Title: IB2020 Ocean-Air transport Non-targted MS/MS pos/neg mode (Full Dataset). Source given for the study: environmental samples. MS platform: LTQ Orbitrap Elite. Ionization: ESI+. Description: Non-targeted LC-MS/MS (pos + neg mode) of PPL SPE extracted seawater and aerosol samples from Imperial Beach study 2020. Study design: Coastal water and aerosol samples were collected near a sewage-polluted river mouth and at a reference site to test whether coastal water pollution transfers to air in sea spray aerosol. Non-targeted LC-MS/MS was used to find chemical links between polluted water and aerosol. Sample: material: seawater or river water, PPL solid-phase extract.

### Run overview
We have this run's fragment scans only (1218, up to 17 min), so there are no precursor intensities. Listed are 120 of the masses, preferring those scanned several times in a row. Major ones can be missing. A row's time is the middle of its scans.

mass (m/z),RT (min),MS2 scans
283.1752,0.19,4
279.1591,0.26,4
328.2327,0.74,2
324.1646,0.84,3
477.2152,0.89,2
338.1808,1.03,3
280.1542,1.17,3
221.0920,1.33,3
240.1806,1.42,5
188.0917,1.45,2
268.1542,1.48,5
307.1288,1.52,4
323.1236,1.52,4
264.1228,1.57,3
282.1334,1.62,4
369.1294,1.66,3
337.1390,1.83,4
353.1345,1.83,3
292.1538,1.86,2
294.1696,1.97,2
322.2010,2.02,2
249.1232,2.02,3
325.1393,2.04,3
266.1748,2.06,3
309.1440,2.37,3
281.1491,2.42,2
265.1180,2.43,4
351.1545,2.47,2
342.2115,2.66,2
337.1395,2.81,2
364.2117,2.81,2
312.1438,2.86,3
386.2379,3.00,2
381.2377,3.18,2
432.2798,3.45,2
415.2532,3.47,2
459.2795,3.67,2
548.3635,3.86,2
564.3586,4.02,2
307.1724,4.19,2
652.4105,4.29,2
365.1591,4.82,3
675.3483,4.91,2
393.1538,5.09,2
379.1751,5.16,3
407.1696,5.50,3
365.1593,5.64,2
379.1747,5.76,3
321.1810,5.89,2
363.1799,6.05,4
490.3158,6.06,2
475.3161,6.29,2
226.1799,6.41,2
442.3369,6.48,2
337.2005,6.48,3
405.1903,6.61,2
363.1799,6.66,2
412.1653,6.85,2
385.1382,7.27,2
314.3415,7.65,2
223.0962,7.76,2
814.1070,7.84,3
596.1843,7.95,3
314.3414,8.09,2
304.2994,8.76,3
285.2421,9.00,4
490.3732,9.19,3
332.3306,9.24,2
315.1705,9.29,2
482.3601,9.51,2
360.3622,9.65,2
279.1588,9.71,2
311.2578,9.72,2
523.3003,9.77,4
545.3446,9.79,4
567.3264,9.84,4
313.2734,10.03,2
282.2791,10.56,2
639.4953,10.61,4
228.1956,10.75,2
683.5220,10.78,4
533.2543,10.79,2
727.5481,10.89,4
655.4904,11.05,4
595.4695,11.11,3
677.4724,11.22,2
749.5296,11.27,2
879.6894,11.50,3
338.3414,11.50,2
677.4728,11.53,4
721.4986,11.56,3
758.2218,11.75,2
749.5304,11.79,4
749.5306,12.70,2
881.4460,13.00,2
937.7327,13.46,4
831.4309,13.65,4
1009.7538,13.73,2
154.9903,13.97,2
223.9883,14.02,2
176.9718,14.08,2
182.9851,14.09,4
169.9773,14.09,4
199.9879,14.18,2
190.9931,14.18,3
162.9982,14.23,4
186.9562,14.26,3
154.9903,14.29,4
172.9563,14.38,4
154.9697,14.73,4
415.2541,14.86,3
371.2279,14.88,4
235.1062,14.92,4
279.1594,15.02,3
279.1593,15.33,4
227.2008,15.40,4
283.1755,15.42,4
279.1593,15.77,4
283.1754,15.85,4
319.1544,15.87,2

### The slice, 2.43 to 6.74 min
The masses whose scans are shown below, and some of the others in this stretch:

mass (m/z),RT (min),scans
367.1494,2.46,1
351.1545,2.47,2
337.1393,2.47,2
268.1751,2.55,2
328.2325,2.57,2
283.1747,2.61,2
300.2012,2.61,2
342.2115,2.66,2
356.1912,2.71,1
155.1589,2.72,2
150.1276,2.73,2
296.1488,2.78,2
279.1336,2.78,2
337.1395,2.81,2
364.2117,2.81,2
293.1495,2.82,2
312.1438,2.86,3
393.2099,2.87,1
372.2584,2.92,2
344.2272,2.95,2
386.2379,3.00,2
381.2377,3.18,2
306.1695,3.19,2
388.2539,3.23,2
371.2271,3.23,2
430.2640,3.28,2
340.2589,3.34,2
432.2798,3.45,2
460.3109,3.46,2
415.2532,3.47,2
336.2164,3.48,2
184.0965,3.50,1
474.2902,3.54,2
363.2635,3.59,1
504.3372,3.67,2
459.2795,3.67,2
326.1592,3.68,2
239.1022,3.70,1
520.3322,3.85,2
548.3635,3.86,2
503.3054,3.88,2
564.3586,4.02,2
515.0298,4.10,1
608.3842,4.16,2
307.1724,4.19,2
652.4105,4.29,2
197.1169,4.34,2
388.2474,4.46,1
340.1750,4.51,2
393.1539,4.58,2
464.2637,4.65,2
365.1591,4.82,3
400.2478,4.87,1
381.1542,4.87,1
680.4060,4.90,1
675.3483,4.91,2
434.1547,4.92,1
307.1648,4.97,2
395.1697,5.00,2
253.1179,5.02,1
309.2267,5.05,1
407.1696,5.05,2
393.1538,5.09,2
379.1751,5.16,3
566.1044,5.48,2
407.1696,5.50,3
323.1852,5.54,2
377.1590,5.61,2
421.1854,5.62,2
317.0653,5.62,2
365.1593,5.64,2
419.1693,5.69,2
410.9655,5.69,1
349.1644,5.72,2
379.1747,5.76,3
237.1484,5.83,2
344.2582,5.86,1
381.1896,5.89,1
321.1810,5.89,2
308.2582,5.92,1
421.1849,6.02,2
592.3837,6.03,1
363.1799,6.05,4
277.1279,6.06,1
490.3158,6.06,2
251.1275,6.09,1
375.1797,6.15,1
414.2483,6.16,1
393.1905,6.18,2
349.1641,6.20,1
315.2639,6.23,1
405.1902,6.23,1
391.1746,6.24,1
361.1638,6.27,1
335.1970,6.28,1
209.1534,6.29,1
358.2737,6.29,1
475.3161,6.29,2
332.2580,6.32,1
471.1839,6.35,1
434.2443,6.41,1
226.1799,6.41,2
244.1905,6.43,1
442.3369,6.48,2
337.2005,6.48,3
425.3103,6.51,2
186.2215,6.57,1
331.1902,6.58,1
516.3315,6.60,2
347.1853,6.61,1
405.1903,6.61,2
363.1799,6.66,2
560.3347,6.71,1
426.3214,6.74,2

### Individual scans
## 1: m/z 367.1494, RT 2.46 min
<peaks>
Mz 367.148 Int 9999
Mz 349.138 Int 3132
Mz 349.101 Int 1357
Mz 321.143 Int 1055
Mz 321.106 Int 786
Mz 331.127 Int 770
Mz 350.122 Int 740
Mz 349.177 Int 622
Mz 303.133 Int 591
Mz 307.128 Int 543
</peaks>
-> Tentative composition C17H23N2O7+. The call may need more than this one scan.
Peak formulas, by exact mass: m/z 303.133 C16H19N2O4+ (CH2O2 + H2O lost); m/z 321.106 C15H17N2O6+ (C2H6O lost); m/z 321.143 C16H21N2O5+ (CH2O2 lost); m/z 331.127 C17H19N2O5+ (2 H2O lost); m/z 349.138 C17H21N2O6+ (H2O lost); m/z 350.122 C17H20NO7+ (NH3 lost); m/z 367.148 C17H23N2O7+ precursor
Structure candidates for C17H22N2O7 [M+H]+, most likely first: Tryptophan 2-C-mannoside, NC(Cc1c(C2OC(CO)C(O)C(O)C2O)[nH]c2ccccc12)C(=O)O, p=38%; O=C(O)C1Cc2c([nH]c3ccccc23)C(C(O)C(O)C(O)C(O)CO)N1, p=6%; 1-beta-D-Glucopyranosyl-L-tryptophan, NC(Cc1cn(C2OC(CO)C(O)C(O)C2O)c2ccccc12)C(=O)O, p=4%; none of these, p=52%

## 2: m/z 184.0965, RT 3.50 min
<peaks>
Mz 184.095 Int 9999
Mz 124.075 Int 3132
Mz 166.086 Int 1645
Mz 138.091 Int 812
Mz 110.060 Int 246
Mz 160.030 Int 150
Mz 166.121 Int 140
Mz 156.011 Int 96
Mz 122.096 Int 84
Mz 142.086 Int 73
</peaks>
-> Likely formula C9H13NO3 ([M+H]+, ion C9H14NO3+).
Peak formulas, by exact mass: m/z 110.060 C6H8NO+ (C3H6O2 lost); m/z 124.075 C7H10NO+ (C2H4O2 lost); m/z 138.091 C8H12NO+ (CH2O2 lost); m/z 166.086 C9H12NO2+ (H2O lost); m/z 184.095 C9H14NO3+ precursor
Structure candidates for C9H13NO3 [M+H]+, most likely first: CC1(C)OC(=O)C2C(=O)NCCC21, p=7%; O=C(O)CC12CCCN1C(=O)CC2 (in silico), p=4%; none of these, p=89%

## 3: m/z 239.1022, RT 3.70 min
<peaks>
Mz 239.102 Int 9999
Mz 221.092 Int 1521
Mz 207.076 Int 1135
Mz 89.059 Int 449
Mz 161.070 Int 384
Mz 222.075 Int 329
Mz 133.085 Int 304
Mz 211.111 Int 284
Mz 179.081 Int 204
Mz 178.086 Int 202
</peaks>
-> Ion formula C11H15N2O4+; adduct and structure open.
Peak formulas, by exact mass: m/z 89.059 C4H9O2+; m/z 161.070 C9H9N2O+ (C2H6O3 lost); m/z 178.086 C10H12NO2+ (CH3NO2 lost); m/z 179.081 C9H11N2O2+ (C2H4O2 lost); m/z 207.076 C10H11N2O3+ (CH4O lost); m/z 221.092 C11H13N2O3+ (H2O lost); m/z 222.075 C11H12NO4+ (NH3 lost); m/z 239.102 C11H15N2O4+ precursor

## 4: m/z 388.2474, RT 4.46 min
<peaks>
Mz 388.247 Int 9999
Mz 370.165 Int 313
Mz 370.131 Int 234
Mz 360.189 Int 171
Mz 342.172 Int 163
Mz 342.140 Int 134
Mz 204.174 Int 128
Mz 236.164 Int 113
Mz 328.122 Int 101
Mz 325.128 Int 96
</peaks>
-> No confident match or formula.

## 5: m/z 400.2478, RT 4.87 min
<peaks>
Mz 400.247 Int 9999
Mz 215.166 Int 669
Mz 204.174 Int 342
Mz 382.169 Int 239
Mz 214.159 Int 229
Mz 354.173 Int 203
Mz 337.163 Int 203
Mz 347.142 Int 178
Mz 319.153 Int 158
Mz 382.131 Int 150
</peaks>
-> Tentative composition C24H34NO4+.

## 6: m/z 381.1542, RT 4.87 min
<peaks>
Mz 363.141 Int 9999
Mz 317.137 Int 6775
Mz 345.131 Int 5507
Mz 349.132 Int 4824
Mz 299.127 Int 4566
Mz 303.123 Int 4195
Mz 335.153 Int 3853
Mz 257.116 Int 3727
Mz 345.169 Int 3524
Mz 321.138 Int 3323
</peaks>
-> Neutral losses: 2 H2O to 345.131, CH2O2 + H2O to 317.137.

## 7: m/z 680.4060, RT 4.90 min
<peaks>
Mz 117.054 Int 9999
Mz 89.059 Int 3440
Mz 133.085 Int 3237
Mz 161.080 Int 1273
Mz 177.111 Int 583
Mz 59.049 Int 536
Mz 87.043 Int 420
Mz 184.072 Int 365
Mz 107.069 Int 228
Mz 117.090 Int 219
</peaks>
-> Tentatively COC(=O)COCCOCCOCCOCCOCCOCCOCCOCCOCCOCCOCCOCCOCCO (C29H58O16, [M+NH4]+). Likely class: Carboxylic acids and derivatives.
Peak formulas, by exact mass: m/z 59.049 C3H7O+; m/z 87.043 C4H7O2+; m/z 89.059 C4H9O2+; m/z 117.054 C5H9O3+; m/z 133.085 C6H13O3+; m/z 161.080 C7H13O4+; m/z 177.111 C8H17O4+
Structure candidates for C29H58O16 [M+NH4]+, most likely first: COC(=O)COCCOCCOCCOCCOCCOCCOCCOCCOCCOCCOCCOCCOCCO, p=68%; O=C(O)CCOCCOCCOCCOCCOCCOCCOCCOCCOCCOCCOCCOCCOCCO, p=3%; none of these, p=29%

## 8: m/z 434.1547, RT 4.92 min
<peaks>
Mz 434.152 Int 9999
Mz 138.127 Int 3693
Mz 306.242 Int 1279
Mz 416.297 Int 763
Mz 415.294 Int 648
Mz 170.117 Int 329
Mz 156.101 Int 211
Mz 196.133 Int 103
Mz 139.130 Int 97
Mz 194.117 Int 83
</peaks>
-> Fragments with one fitting formula: 170.117 C9H16NO2+, 156.101 C8H14NO2+, 138.127 C9H16N+.

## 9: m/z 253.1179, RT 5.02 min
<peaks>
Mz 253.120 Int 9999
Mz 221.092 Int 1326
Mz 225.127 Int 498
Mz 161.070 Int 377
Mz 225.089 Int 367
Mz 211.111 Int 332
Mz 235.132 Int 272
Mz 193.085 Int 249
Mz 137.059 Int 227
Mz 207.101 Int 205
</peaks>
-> Neutral losses: CH4O to 221.092. Fragments with one fitting formula: 137.059 C8H9O2+.

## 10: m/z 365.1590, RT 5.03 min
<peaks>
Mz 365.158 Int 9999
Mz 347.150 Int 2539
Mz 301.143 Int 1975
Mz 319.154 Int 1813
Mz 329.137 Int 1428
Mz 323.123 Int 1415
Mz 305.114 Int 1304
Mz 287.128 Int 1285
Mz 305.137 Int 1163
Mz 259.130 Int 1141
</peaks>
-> Likely formula C19H24O7 ([M+H]+, ion C19H25O7+).

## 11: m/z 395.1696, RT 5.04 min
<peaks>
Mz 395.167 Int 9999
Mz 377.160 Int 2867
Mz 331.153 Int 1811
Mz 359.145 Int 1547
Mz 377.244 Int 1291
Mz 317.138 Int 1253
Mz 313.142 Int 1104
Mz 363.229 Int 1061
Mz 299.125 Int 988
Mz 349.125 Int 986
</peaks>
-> Ion formula C20H27O8+; adduct and structure open.
Peak formulas, by exact mass: m/z 313.142 C19H21O4+; m/z 317.138 C18H21O5+ (C2H6O3 lost); m/z 331.153 C19H23O5+ (CH2O2 + H2O lost); m/z 395.167 C20H27O8+ precursor

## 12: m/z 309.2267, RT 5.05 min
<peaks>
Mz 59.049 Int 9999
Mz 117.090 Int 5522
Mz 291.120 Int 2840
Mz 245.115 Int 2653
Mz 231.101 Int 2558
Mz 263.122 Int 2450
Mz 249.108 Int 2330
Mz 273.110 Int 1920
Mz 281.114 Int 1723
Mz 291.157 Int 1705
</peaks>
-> Likely formula C15H32O6 ([M+H]+, ion C15H33O6+).

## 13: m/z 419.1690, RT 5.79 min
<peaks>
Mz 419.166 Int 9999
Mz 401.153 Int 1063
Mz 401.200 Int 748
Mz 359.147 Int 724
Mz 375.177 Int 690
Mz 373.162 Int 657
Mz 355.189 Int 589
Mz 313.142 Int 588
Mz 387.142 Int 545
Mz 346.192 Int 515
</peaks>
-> Tentative composition C22H27O8+. A better scan would help confirm this.
Peak formulas, by exact mass: m/z 313.142 C19H21O4+; m/z 359.147 C20H23O6+ (C2H4O2 lost); m/z 373.162 C21H25O6+ (CH2O2 lost); m/z 387.142 C21H23O7+ (CH4O lost); m/z 419.166 C22H27O8+ precursor

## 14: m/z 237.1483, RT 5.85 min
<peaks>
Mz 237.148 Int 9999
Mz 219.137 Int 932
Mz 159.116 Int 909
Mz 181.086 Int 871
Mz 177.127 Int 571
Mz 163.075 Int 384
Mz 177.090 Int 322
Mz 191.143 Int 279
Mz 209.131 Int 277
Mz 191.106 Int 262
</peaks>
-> Likely formula C14H20O3 ([M+H]+, ion C14H21O3+). A better scan would help confirm this.
Peak formulas, by exact mass: m/z 159.116 C12H15+ (C2H6O3 lost); m/z 163.075 C10H11O2+ (C4H10O lost); m/z 177.090 C11H13O2+ (C3H8O lost); m/z 177.127 C12H17O+ (C2H4O2 lost); m/z 181.086 C10H13O3+ (C4H8 lost); m/z 191.106 C12H15O2+ (C2H6O lost); m/z 191.143 C13H19O+ (CH2O2 lost); m/z 219.137 C14H19O2+ (H2O lost); m/z 237.148 C14H21O3+ precursor

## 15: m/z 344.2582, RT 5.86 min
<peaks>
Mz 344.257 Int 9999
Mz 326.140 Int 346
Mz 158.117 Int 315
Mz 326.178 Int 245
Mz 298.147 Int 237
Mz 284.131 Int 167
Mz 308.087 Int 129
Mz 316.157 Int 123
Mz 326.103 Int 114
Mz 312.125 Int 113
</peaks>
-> Ion formula C22H34NO2+; adduct and structure open. A better scan would help confirm this.

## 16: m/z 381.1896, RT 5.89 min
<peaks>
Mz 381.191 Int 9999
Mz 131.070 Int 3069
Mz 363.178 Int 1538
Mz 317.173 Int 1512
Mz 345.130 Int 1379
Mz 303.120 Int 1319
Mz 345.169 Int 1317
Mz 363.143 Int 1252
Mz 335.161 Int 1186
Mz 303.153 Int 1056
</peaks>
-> Likely formula C20H28O7 ([M+H]+, ion C20H29O7+).
Peak formulas, by exact mass: m/z 131.070 C6H11O3+; m/z 317.173 C19H25O4+ (CH2O2 + H2O lost); m/z 345.169 C20H25O5+ (2 H2O lost); m/z 363.178 C20H27O6+ (H2O lost); m/z 381.191 C20H29O7+ precursor

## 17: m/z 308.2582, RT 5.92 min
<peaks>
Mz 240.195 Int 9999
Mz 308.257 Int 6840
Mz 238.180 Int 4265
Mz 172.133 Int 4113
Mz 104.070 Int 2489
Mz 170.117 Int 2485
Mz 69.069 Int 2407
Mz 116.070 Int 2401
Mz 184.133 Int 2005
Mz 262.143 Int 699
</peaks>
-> Tentative composition C19H34NO2+.
Peak formulas, by exact mass: m/z 69.069 C5H9+; m/z 104.070 C4H10NO2+; m/z 116.070 C5H10NO2+; m/z 170.117 C9H16NO2+; m/z 172.133 C9H18NO2+; m/z 184.133 C10H18NO2+; m/z 238.180 C14H24NO2+ (C5H10 lost); m/z 240.195 C14H26NO2+ (C5H8 lost); m/z 308.257 C19H34NO2+ precursor

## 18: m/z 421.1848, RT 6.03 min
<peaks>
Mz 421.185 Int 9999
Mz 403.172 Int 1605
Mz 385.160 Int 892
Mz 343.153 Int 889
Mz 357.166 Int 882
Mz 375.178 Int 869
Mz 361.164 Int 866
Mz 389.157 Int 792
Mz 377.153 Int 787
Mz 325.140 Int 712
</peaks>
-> Ion formula C22H29O8+; adduct and structure open.

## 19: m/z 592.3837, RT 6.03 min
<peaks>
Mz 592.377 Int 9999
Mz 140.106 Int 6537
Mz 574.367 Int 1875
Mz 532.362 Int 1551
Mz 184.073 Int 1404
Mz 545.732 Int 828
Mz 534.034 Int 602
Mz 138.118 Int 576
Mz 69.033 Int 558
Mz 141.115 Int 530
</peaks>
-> Fragments with one fitting formula: 140.106 C8H14NO+, 69.033 C4H5O+.

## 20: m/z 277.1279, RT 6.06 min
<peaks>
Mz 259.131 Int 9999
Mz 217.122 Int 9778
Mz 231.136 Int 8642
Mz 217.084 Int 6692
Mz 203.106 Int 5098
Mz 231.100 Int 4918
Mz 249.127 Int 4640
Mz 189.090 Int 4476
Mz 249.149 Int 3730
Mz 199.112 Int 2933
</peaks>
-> Tentative composition C12H21O7+. A better scan would help confirm this.

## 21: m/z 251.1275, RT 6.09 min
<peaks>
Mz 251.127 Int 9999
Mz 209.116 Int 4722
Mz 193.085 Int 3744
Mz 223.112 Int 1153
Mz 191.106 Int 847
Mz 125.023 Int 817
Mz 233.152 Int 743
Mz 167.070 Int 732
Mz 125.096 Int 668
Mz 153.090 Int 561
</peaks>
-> Likely formula C14H18O4 ([M+H]+, ion C14H19O4+).
Peak formulas, by exact mass: m/z 125.023 C6H5O3+; m/z 125.096 C8H13O+; m/z 153.090 C9H13O2+ (C5H6O2 lost); m/z 167.070 C9H11O3+ (C5H8O lost); m/z 191.106 C12H15O2+ (C2H4O2 lost); m/z 193.085 C11H13O3+ (C3H6O lost); m/z 209.116 C12H17O3+ (C2H2O lost); m/z 251.127 C14H19O4+ precursor

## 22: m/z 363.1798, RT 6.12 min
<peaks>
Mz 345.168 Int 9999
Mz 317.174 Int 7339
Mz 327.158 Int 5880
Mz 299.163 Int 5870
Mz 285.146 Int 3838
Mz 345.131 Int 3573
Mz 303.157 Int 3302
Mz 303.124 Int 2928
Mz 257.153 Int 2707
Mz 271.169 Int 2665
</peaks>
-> Neutral losses: H2O to 345.168, 2 H2O to 327.158, CH2O2 to 317.174, CH2O2 + H2O to 299.163.

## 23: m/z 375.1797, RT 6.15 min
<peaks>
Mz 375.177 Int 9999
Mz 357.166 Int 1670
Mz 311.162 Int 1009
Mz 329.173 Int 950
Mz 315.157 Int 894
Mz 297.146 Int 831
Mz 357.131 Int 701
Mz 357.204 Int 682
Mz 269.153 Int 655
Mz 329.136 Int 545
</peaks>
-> Likely formula C21H26O6 ([M+H]+, ion C21H27O6+).

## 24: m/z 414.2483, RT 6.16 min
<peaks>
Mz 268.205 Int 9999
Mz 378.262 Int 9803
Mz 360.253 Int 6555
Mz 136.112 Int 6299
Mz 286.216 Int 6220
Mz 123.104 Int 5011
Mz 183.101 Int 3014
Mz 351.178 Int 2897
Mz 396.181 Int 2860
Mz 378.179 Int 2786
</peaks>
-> Tentative composition C21H36NO7+. A better scan would help confirm this.

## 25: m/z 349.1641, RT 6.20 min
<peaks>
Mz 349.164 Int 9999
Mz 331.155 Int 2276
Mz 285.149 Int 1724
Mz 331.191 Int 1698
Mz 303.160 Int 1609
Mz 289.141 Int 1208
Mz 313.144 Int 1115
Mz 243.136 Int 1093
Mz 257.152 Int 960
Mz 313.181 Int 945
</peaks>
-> Likely formula C19H24O6 ([M+H]+, ion C19H25O6+).

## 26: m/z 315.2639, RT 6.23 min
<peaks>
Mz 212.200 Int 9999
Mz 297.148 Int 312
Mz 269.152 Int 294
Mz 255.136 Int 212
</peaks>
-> Likely 2-[3-(decanoylamino)propyl-dimethylazaniumyl]acetate, CCCCCCCCCC(=O)NCCC[N+](C)(C)CC(=O)[O-] (C17H34N2O3, [M+H]+).
Peak formulas, by exact mass: m/z 212.200 C13H26NO+ (*CCCNC(=O)CCCCCCCCC)
Structure candidates for C17H34N2O3 [M+H]+, most likely first: 2-[3-(decanoylamino)propyl-dimethylazaniumyl]acetate, CCCCCCCCCC(=O)NCCC[N+](C)(C)CC(=O)[O-], p=72%; none of these, p=28%

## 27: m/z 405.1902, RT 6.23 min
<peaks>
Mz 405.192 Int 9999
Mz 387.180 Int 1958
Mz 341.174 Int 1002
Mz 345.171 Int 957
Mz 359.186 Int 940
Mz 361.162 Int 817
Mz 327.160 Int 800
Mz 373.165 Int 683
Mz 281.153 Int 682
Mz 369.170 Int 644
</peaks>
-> Neutral losses: CH2O2 + H2O to 341.174.

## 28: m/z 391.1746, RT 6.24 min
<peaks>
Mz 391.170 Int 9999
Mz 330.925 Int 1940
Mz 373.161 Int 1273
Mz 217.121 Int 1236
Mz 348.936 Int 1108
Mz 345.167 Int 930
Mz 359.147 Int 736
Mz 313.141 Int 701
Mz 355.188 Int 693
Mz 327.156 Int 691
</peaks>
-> Neutral losses: CH4O to 359.147, CH2O2 to 345.167, CH2O2 + H2O to 327.156.

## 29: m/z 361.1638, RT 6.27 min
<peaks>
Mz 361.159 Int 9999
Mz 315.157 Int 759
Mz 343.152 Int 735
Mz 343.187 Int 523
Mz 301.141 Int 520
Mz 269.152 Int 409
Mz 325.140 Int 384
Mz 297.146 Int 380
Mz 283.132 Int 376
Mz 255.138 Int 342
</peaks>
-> Neutral losses: H2O to 343.152, CH2O2 to 315.157, C2H4O2 to 301.141, CH2O2 + H2O to 297.146.

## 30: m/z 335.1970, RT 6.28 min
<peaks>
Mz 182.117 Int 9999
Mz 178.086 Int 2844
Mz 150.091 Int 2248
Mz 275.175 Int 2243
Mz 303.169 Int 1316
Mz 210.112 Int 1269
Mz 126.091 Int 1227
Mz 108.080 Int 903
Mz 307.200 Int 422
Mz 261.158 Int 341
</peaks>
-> Likely formula C18H26N2O4 ([M+H]+, ion C18H27N2O4+).
Peak formulas, by exact mass: m/z 108.080 C7H10N+; m/z 126.091 C7H12NO+; m/z 150.091 C9H12NO+; m/z 178.086 C10H12NO2+; m/z 182.117 C10H16NO2+; m/z 210.112 C11H16NO3+; m/z 275.175 C16H23N2O2+ (C2H4O2 lost); m/z 303.169 C17H23N2O3+ (CH4O lost); m/z 307.200 C17H27N2O3+ (CO lost)

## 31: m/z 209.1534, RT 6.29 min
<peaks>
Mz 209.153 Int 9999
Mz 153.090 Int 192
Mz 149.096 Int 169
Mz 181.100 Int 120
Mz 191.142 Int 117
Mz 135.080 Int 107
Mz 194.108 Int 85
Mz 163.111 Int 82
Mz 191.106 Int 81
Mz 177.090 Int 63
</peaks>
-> Likely formula C13H20O2 ([M+H]+, ion C13H21O2+).
Peak formulas, by exact mass: m/z 135.080 C9H11O+ (C4H10O lost); m/z 149.096 C10H13O+ (C3H8O lost); m/z 153.090 C9H13O2+ (C4H8 lost); m/z 163.111 C11H15O+ (C2H6O lost); m/z 191.142 C13H19O+ (H2O lost); m/z 209.153 C13H21O2+ precursor

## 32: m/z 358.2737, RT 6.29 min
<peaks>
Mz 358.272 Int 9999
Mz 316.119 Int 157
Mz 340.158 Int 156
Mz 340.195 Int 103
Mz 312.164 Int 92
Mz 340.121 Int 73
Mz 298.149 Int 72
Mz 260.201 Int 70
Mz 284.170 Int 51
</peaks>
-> Tentative composition C23H36NO2+. A better scan would help confirm this.

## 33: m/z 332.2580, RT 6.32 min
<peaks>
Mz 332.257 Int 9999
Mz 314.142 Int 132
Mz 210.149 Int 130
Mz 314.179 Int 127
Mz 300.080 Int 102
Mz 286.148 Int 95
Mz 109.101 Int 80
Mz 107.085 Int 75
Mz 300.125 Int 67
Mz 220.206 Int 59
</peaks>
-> Ion formula C21H34NO2+; adduct and structure open.

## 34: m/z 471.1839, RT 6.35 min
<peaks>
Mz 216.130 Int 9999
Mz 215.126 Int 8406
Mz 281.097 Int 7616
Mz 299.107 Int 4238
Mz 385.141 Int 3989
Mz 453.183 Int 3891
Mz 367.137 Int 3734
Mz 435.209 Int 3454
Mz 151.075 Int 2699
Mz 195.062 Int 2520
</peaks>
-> Ion formula C20H32NaO11+; adduct and structure open. Likely class: Carboxylic acids and derivatives. A better scan would help confirm this.
Peak formulas, by exact mass: m/z 151.075 C9H11O2+; m/z 195.062 C8H12NaO4+; m/z 215.126 C11H19O4+; m/z 367.137 C18H23O8+

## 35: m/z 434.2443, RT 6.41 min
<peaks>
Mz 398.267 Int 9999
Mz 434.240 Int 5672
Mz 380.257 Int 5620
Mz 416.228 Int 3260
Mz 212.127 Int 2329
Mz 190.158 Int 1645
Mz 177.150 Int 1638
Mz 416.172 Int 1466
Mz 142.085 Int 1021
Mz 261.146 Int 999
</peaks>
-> Not annotated.

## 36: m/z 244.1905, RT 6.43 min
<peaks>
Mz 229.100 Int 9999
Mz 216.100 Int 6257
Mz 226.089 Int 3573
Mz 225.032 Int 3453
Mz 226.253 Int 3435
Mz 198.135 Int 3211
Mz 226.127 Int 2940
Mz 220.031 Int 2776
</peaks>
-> Ion formula C13H26NO3+; adduct and structure open. A better scan would help confirm this.

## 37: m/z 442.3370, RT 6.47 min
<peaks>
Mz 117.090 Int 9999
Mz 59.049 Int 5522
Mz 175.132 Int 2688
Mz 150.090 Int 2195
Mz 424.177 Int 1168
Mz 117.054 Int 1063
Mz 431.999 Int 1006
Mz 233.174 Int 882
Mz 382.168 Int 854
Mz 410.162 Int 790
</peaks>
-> Tentative composition C21H48NO8+. Likely class: Organooxygen compounds.
Peak formulas, by exact mass: m/z 59.049 C3H7O+; m/z 117.054 C5H9O3+; m/z 117.090 C6H13O2+; m/z 150.090 C9H12NO+; m/z 175.132 C9H19O3+; m/z 233.174 C12H25O4+

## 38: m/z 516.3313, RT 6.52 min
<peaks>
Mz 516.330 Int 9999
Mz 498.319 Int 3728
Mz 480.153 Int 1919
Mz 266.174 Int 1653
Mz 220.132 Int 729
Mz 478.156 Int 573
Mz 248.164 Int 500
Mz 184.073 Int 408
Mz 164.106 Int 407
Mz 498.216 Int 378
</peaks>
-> Tentative composition C30H46NO6+.
Peak formulas, by exact mass: m/z 164.106 C10H14NO+; m/z 220.132 C13H18NO2+; m/z 248.164 C15H22NO2+; m/z 266.174 C15H24NO3+; m/z 498.319 C30H44NO5+ (H2O lost); m/z 516.330 C30H46NO6+ precursor

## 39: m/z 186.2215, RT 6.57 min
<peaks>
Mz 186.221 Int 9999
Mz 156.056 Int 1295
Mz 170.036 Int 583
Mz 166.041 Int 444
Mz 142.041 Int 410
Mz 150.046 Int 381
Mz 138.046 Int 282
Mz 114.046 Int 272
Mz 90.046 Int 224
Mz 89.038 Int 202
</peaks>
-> Unassigned.

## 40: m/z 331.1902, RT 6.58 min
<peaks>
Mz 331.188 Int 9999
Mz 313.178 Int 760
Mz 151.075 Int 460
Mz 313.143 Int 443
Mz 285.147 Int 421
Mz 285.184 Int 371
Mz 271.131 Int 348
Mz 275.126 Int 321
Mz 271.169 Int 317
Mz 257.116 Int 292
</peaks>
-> Tentative composition C20H27O4+.
Peak formulas, by exact mass: m/z 151.075 C9H11O2+; m/z 257.116 C16H17O3+ (C4H10O lost); m/z 271.131 C17H19O3+ (C3H8O lost); m/z 271.169 C18H23O2+ (C2H4O2 lost); m/z 275.126 C16H19O4+ (C4H8 lost); m/z 285.147 C18H21O3+ (C2H6O lost); m/z 285.184 C19H25O2+ (CH2O2 lost); m/z 313.178 C20H25O3+ (H2O lost); m/z 331.188 C20H27O4+ precursor

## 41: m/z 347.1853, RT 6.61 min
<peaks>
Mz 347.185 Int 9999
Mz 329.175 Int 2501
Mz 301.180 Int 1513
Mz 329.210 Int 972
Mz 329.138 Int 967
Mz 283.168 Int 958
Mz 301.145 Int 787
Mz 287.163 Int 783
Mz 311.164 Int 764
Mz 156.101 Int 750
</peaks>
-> Likely formula C20H26O5 ([M+H]+, ion C20H27O5+).

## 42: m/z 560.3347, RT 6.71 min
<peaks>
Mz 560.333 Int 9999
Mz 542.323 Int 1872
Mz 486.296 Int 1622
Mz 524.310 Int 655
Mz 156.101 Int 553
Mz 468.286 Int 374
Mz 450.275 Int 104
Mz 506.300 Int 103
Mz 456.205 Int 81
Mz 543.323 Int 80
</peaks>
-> Level 4: C28H50NO8P | [M+H]+.
Peak formulas, by exact mass: m/z 156.101 C8H14NO2+; m/z 450.275 C25H41NO4P+; m/z 468.286 C25H43NO5P+ (C3H8O3 lost); m/z 486.296 C25H45NO6P+ (C3H6O2 lost); m/z 506.300 C28H45NO5P+ (3 H2O lost); m/z 524.310 C28H47NO6P+ (2 H2O lost); m/z 542.323 C28H49NO7P+ (H2O lost); m/z 560.333 C28H51NO8P+ precursor

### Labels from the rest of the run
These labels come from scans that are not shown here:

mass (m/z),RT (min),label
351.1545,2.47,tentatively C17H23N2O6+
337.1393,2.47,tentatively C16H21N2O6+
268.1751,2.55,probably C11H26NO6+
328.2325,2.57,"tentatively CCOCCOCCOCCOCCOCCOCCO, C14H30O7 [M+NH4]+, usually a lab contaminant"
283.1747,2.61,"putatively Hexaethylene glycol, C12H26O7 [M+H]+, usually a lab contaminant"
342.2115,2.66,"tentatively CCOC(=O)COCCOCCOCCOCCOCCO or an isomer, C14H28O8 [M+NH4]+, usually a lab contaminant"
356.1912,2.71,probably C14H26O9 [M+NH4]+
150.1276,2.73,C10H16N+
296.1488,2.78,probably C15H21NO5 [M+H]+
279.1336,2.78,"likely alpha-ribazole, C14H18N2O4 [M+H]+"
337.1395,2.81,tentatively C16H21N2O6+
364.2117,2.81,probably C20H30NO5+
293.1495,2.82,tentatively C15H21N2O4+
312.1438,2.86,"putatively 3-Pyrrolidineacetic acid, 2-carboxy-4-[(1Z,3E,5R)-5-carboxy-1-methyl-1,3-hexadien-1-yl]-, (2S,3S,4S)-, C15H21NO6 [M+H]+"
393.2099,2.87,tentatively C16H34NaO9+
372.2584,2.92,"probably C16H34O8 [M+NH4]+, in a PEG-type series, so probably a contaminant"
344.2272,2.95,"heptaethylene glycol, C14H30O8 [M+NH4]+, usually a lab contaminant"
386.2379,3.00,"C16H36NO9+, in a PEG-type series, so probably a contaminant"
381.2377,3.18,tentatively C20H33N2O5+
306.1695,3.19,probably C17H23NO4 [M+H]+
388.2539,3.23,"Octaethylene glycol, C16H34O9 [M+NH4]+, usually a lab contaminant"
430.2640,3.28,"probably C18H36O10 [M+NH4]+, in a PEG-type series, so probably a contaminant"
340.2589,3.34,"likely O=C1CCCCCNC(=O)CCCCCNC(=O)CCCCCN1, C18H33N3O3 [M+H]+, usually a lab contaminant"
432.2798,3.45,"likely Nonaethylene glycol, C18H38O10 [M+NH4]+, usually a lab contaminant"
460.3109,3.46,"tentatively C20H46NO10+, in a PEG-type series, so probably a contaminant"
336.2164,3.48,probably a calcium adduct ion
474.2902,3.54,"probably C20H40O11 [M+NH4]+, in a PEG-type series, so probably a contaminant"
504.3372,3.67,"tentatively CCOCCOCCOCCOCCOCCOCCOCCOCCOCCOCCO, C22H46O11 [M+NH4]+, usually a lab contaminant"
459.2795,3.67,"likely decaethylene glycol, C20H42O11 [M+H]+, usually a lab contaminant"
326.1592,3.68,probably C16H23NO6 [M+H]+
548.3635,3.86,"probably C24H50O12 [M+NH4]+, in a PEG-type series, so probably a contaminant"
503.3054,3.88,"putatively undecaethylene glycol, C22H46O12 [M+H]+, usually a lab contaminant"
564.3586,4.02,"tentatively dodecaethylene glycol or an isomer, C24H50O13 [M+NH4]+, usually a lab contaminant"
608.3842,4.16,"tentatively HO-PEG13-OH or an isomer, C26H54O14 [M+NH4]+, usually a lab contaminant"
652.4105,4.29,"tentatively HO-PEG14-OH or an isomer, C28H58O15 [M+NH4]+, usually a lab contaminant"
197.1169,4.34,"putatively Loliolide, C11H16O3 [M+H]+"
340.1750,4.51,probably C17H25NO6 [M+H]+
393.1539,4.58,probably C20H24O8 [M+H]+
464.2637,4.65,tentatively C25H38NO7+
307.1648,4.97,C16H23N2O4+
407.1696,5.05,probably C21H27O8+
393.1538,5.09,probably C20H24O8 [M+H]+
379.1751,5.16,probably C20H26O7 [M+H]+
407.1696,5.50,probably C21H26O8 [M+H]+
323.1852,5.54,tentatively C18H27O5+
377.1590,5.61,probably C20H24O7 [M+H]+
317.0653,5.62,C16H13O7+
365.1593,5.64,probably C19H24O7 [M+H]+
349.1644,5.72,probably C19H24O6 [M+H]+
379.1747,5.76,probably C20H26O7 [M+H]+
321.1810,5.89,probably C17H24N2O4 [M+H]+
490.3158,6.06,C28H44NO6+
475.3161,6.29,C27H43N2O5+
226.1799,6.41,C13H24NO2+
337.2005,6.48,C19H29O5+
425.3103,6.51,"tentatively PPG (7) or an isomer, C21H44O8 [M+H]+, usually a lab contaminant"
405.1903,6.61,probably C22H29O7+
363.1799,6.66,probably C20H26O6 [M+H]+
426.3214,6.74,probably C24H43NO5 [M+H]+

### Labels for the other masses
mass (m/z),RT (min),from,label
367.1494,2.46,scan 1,tentatively C17H23N2O7+
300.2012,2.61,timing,"probably [M+NH4]+ of the molecule that gives 283.1747 (putatively Hexaethylene glycol), usually a lab contaminant"
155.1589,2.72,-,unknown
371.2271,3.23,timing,"probably [M+H]+ of the molecule that gives 388.2539 (Octaethylene glycol), usually a lab contaminant"
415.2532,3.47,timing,"probably [M+H]+ of the molecule that gives 432.2798 (likely Nonaethylene glycol), usually a lab contaminant"
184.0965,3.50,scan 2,probably C9H13NO3 [M+H]+
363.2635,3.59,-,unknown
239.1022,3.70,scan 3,C11H15N2O4+
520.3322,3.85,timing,"probably [M+NH4]+ of the molecule that gives 503.3054 (putatively undecaethylene glycol), usually a lab contaminant"
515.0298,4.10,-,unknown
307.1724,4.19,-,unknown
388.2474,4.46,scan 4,unknown
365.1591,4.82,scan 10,probably C19H24O7 [M+H]+
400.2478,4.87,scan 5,tentatively C24H34NO4+
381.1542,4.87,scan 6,unknown
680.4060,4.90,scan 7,"tentatively COC(=O)COCCOCCOCCOCCOCCOCCOCCOCCOCCOCCOCCOCCOCCO, C29H58O16 [M+NH4]+, usually a lab contaminant"
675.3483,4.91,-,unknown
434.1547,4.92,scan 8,unknown
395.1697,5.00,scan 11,C20H27O8+
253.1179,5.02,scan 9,unknown
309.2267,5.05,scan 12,probably C15H32O6 [M+H]+
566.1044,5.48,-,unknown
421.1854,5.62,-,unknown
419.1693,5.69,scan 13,tentatively C22H27O8+
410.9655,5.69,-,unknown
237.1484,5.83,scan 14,probably C14H20O3 [M+H]+
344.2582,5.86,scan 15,probably C22H34NO2+
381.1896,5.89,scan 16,probably C20H28O7 [M+H]+
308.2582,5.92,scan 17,tentatively C19H34NO2+
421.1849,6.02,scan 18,probably C22H29O8+
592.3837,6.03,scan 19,unknown
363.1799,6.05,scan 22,unknown
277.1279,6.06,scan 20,tentatively C12H21O7+
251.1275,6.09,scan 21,probably C14H18O4 [M+H]+
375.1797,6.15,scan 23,probably C21H26O6 [M+H]+
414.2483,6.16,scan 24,tentatively C21H36NO7+
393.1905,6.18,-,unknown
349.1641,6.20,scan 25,probably C19H24O6 [M+H]+
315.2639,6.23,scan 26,"likely 2-[3-(decanoylamino)propyl-dimethylazaniumyl]acetate, C17H34N2O3 [M+H]+, usually a lab contaminant"
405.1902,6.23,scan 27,unknown
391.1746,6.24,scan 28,unknown
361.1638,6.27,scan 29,unknown
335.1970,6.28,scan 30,probably C18H26N2O4 [M+H]+
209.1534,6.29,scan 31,probably C13H20O2 [M+H]+
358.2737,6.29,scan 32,tentatively C23H36NO2+
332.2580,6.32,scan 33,probably C21H34NO2+
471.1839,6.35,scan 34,probably C20H32NaO11+
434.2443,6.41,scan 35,unknown
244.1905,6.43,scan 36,probably C13H26NO3+
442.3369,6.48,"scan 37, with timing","probably [M+NH4]+ of the molecule that gives 425.3103 (tentatively PPG (7) or an isomer), usually a lab contaminant"
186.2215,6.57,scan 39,unknown
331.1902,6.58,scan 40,tentatively C20H27O4+
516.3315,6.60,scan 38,tentatively C30H46NO6+
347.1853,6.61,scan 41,probably C20H26O5 [M+H]+
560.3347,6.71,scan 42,probably C28H50NO8P [M+H]+

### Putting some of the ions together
- At 2.61 min, 2 masses probably come from one molecule, putatively Hexaethylene glycol (C12H26O7), usually a lab contaminant: 283.1747 [M+H]+ and 300.2012 [M+NH4]+.
- At 3.23 min, 2 masses probably come from one molecule, Octaethylene glycol (C16H34O9), usually a lab contaminant: 388.2539 [M+NH4]+ and 371.2271 [M+H]+.
- At 3.45 min, 2 masses probably come from one molecule, likely Nonaethylene glycol (C18H38O10), usually a lab contaminant: 432.2798 [M+NH4]+ and 415.2532 [M+H]+.
- At 3.88 min, 2 masses probably come from one molecule, putatively undecaethylene glycol (C22H46O12), usually a lab contaminant: 503.3054 [M+H]+ and 520.3322 [M+NH4]+.
- At 6.51 min, 2 masses probably come from one molecule, tentatively PPG (7) or an isomer (C21H44O8), usually a lab contaminant: 425.3103 [M+H]+ and 442.3369 [M+NH4]+.